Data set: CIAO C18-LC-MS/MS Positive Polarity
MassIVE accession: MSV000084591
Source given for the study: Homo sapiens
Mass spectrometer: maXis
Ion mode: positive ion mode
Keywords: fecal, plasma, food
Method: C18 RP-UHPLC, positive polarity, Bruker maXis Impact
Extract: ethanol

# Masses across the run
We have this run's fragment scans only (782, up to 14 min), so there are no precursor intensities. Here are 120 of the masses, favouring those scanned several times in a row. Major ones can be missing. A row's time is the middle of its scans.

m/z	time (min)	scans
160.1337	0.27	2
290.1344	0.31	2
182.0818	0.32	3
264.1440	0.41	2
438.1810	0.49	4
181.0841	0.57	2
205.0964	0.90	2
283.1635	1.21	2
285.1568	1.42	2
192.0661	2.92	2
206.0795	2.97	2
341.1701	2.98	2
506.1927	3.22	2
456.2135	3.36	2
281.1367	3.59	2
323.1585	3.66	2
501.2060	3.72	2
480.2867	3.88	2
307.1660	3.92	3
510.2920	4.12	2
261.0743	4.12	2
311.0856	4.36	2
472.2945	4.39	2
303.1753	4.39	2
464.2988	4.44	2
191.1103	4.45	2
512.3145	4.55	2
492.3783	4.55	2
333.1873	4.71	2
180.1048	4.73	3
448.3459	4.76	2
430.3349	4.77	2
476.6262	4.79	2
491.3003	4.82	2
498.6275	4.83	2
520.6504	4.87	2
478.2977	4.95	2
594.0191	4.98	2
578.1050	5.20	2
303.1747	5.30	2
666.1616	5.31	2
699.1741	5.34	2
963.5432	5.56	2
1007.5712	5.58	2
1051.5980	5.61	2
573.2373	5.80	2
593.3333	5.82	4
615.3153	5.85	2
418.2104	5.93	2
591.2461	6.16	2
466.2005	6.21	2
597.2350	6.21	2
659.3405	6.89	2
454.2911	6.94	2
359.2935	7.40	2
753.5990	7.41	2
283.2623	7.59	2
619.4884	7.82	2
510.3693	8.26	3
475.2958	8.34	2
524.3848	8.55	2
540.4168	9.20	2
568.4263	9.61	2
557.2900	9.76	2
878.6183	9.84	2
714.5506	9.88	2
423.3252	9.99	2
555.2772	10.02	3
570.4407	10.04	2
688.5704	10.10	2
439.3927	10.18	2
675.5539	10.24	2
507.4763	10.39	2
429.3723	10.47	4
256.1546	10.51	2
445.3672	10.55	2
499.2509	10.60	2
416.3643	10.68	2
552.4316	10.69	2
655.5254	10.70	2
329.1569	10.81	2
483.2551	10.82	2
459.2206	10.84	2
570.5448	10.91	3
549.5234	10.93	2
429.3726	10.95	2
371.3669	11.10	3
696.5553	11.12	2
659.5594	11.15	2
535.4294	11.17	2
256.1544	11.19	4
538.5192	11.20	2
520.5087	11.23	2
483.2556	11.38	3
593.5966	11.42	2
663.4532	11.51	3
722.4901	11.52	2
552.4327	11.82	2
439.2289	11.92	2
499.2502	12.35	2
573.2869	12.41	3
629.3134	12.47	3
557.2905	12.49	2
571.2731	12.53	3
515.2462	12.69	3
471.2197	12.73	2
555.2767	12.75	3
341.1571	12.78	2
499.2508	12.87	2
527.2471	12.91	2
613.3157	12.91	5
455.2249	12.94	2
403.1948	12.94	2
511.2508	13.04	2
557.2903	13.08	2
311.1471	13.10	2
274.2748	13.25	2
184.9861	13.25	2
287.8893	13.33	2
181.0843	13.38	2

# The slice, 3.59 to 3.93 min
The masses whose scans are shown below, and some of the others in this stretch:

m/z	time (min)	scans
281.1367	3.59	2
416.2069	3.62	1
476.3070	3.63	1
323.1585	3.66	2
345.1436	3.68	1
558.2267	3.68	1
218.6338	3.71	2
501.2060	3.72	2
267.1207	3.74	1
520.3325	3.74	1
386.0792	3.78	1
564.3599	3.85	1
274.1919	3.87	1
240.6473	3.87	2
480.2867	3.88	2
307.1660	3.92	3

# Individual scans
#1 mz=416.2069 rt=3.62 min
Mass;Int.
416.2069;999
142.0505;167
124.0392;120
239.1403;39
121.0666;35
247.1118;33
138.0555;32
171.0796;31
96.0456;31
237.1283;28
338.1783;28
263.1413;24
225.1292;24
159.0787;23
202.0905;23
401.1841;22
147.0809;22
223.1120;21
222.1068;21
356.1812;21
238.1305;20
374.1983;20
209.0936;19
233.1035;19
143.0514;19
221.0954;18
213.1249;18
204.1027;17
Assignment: Tentatively CC1=NC2(C(=O)CO)C(CC3C4CC(O)C5=CC(=O)C=CC5(C)C4C(O)CC32C)O1 (C23H29NO6, [M+H]+).
Possible structures for C23H29NO6 [M+H]+ (probability):
CC1=NC2(C(=O)CO)C(CC3C4CC(O)C5=CC(=O)C=CC5(C)C4C(O)CC32C)O1 (0.53)
something else (0.47)
Annotated peaks:
416.2069 precursor
374.1983 C21H28NO5+ (C2H2O lost)
338.1783 C21H24NO3+ (C2H6O3 lost)
263.1413 C19H19O+
239.1403 C17H19O+
238.1305 C9H20NO6+
237.1283 C17H17O+
233.1035 C10H17O6+
225.1292 C16H17O+
223.1120 C16H15O+
221.0954 C16H13O+
213.1249 C15H17O+
209.0936 C15H13O+
204.1027 C12H14NO2+
171.0796 C12H11O+
159.0787 C11H11O+
147.0809 C10H11O+
142.0505 C6H8NO3+
138.0555 C7H8NO2+
124.0392 C6H6NO2+
96.0456 C5H6NO+

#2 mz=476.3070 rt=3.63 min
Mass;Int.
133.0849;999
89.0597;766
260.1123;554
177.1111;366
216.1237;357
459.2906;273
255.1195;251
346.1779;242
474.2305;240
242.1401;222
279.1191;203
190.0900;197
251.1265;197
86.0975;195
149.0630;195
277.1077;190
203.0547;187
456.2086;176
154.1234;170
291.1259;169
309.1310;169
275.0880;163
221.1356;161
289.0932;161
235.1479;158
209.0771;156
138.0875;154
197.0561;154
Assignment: Tentative composition C20H46NO11+.
Annotated peaks:
260.1123 C11H18NO6+
251.1265 C14H19O4+
242.1401 C12H20NO4+
235.1479 C18H19+
216.1237 C10H18NO4+
203.0547 C8H11O6+
177.1111 C8H17O4+
154.1234 C9H16NO+
133.0849 C6H13O3+
89.0597 C4H9O2+

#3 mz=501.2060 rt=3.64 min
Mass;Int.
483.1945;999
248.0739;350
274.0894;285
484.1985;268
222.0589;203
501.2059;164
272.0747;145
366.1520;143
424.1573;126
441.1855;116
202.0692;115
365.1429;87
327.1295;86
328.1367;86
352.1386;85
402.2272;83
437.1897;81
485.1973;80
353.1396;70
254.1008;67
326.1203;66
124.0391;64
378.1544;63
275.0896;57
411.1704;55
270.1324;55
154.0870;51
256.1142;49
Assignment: Precursor loses H2O to 483.1945, C2H4O2 to 441.1855. Candidate ion formulas, none certain: C26H33N2O6S+ 0.13. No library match.

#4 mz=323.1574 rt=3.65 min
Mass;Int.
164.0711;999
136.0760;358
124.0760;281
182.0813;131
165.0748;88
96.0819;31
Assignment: Tentative composition C16H23N2O5+.
Annotated peaks:
182.0813 C9H12NO3+
164.0711 C9H10NO2+
136.0760 C8H10NO+
124.0760 C7H10NO+

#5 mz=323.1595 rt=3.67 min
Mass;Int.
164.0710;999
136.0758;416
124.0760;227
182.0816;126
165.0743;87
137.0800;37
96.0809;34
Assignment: Tentative composition C16H23N2O5+.
Annotated peaks:
182.0816 C9H12NO3+
164.0710 C9H10NO2+
136.0758 C8H10NO+
124.0760 C7H10NO+

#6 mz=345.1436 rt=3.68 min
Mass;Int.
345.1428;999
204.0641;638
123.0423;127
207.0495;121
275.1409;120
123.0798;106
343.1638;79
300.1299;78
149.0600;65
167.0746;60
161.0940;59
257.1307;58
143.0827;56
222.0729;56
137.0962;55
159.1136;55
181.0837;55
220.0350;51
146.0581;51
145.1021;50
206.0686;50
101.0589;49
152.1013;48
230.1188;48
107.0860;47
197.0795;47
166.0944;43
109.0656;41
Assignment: Tentative composition C16H22N2NaO5+. Another ion of the same compound would help confirm this.
Annotated peaks:
345.1428 precursor
275.1409 C15H19N2O3+ (CH3NaO2 lost)
257.1307 C15H17N2O2+
230.1188 C14H16NO2+
222.0729 C9H13NNaO4+
161.0940 C9H14NaO+
149.0600 C9H9O2+
146.0581 C7H9NNaO+
145.1021 C11H13+
137.0962 C9H13O+
109.0656 C7H9O+
107.0860 C8H11+
101.0589 C5H9O2+

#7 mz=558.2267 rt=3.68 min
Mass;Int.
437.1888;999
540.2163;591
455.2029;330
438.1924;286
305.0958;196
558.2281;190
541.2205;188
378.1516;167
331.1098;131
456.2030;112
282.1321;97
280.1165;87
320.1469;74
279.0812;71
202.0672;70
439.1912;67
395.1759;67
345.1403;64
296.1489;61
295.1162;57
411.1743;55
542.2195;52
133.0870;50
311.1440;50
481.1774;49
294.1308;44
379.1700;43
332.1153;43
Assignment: Precursor loses H2O to 540.2163. Candidate ion formulas, none certain: C24H36N3O12+ 0.13. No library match.

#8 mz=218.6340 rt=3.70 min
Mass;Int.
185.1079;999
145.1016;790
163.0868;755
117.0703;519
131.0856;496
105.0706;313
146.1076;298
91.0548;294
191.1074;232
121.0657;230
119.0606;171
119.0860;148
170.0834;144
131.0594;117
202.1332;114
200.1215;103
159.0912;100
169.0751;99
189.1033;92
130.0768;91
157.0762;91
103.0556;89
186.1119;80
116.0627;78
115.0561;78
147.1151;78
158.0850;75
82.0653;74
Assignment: Formula: undetermined. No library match.

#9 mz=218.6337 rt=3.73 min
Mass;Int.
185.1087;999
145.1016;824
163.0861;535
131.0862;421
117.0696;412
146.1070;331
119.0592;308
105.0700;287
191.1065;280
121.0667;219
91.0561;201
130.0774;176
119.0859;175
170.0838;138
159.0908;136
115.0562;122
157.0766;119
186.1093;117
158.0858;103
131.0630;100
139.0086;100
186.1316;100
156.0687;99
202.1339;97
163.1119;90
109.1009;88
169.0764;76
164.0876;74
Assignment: Formula: undetermined. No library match.

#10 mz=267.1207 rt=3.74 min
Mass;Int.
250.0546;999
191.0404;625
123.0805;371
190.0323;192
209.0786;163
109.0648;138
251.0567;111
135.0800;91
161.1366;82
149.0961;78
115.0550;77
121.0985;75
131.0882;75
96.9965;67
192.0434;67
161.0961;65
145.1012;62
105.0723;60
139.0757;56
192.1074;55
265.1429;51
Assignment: Tentative composition C14H19O5+. Possibly formed in the source. Much of the strong signal is not assigned to this ion.

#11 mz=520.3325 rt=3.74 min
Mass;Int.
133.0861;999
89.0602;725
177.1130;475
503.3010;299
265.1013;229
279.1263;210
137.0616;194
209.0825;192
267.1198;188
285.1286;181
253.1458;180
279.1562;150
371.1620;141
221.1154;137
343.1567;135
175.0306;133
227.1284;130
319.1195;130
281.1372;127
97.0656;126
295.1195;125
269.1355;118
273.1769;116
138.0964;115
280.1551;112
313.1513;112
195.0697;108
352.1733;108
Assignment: [M+NH4]+ of C22H46O12, probably undecaethylene glycol, OCCOCCOCCOCCOCCOCCOCCOCCOCCOCCOCCO.
Possible structures for C22H46O12 [M+NH4]+ (probability):
undecaethylene glycol, OCCOCCOCCOCCOCCOCCOCCOCCOCCOCCOCCO (0.85)
something else (0.15)
Annotated peaks:
503.3010 C22H47O12+ (NH3 lost)
281.1372 C15H21O5+
280.1551 C15H22NO4+
279.1562 C16H23O4+
269.1355 C14H21O5+
267.1198 C14H19O5+
227.1284 C12H19O4+
221.1154 C13H17O3+
209.0825 C11H13O4+
177.1130 C8H17O4+ from *CCOCCOCCOCCO
133.0861 C6H13O3+ from *CCOCCOCCO
97.0656 C6H9O+
89.0602 C4H9O2+ from *CCOCCO

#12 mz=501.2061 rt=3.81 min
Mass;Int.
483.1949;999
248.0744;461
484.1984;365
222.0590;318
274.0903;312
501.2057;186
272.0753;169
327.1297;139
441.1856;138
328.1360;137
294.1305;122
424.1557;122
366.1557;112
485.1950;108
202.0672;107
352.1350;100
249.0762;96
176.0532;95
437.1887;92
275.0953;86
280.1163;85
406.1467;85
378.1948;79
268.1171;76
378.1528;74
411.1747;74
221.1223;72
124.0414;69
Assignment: Precursor loses H2O to 483.1949, C2H4O2 to 441.1856. Candidate ion formulas, none certain: C26H33N2O6S+ 0.13. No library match.

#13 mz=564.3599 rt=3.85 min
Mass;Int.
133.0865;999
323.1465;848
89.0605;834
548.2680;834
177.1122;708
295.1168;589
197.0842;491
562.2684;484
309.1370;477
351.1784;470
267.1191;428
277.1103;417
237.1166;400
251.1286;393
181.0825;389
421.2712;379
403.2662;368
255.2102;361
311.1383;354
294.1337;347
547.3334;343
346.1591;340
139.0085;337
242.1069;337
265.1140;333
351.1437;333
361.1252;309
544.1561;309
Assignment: Tentative composition C24H54NO13+.

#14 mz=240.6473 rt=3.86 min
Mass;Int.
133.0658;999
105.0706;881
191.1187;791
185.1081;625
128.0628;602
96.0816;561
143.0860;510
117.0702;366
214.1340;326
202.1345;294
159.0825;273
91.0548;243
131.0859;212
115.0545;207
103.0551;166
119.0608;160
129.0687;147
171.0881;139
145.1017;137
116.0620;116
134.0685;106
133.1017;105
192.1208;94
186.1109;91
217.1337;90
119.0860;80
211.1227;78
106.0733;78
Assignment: Formula: undetermined. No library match.

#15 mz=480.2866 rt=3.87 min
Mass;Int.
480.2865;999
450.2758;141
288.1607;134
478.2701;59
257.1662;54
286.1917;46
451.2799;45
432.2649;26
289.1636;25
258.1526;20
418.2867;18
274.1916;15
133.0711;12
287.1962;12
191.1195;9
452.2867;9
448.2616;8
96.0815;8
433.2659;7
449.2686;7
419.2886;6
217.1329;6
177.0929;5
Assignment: Precursor loses CH2O to 450.2758. By mass alone: 96.0815 C6H10N+. Formula: undetermined. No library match.

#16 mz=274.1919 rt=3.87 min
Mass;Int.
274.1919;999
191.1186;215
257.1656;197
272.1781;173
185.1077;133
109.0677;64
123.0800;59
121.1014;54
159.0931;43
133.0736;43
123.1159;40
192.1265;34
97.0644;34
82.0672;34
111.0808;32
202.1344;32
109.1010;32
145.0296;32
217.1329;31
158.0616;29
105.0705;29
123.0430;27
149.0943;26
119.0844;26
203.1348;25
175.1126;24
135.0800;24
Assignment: [M+H]+ of C16H23N3O; a weak lead is 1-(2-ethoxyethyl)-2-piperidin-4-ylbenzimidazole, CCOCCn1c(C2CCNCC2)nc2ccccc21 or something close to it.
Possible structures for C16H23N3O [M+H]+ (probability):
1-(2-ethoxyethyl)-2-piperidin-4-ylbenzimidazole, CCOCCn1c(C2CCNCC2)nc2ccccc21 (0.37)
something else (0.63)
Annotated peaks:
274.1919 precursor
257.1656 C16H21N2O+ (NH3 lost)
217.1329 C13H17N2O+ (C3H7N lost)
202.1344 C12H16N3+ (C4H8O lost)
191.1186 C11H15N2O+ (C5H9N lost)
185.1077 C12H13N2+ (C4H11NO lost)
175.1126 C12H15O+ (C4H9N3 lost)
159.0931 C10H11N2+
158.0616 C10H8NO+
135.0800 C9H11O+
123.1159 C9H15+
121.1014 C9H13+
119.0844 C9H11+
111.0808 C7H11O+
109.1010 C8H13+
105.0705 C8H9+
97.0644 C6H9O+

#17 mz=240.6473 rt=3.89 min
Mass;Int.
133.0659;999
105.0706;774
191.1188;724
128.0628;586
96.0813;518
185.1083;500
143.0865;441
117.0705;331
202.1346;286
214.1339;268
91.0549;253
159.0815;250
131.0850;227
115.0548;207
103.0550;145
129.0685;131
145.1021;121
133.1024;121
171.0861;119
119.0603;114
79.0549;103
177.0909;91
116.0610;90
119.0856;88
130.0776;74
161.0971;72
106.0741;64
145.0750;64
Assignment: Formula: undetermined. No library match.

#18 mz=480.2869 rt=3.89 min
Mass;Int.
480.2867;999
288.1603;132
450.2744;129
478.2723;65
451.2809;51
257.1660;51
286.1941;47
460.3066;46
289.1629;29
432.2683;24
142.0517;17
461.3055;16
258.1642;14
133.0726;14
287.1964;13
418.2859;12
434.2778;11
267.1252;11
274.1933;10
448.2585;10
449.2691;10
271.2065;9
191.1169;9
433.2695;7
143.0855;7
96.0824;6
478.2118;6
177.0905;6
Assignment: Precursor loses CH2O to 450.2744. Candidate ion formulas, none certain: C25H42N3O4S+ 0.12. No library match.

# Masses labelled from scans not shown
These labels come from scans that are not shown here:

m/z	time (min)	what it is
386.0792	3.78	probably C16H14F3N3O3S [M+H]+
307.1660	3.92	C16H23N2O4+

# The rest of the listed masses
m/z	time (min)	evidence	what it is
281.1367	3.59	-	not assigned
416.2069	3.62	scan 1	tentatively CC1=NC2(C(=O)CO)C(CC3C4CC(O)C5=CC(=O)C=CC5(C)C4C(O)CC32C)O1, C23H29NO6 [M+H]+
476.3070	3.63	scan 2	tentatively C20H46NO11+, in a PEG-type series, so probably a contaminant
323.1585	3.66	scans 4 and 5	tentatively C16H23N2O5+
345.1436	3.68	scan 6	tentatively C16H22N2NaO5+
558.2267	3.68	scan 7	not assigned
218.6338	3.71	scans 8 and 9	not assigned
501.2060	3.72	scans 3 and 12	not assigned
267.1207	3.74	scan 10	tentatively C14H19O5+ (the spectrum may be mixed)
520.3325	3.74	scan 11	likely undecaethylene glycol, C22H46O12 [M+NH4]+, usually a lab contaminant
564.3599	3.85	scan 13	tentatively C24H54NO13+, in a PEG-type series, so probably a contaminant
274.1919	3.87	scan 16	tentatively 1-(2-ethoxyethyl)-2-piperidin-4-ylbenzimidazole or an isomer, C16H23N3O [M+H]+
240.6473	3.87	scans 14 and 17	not assigned
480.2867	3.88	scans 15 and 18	not assigned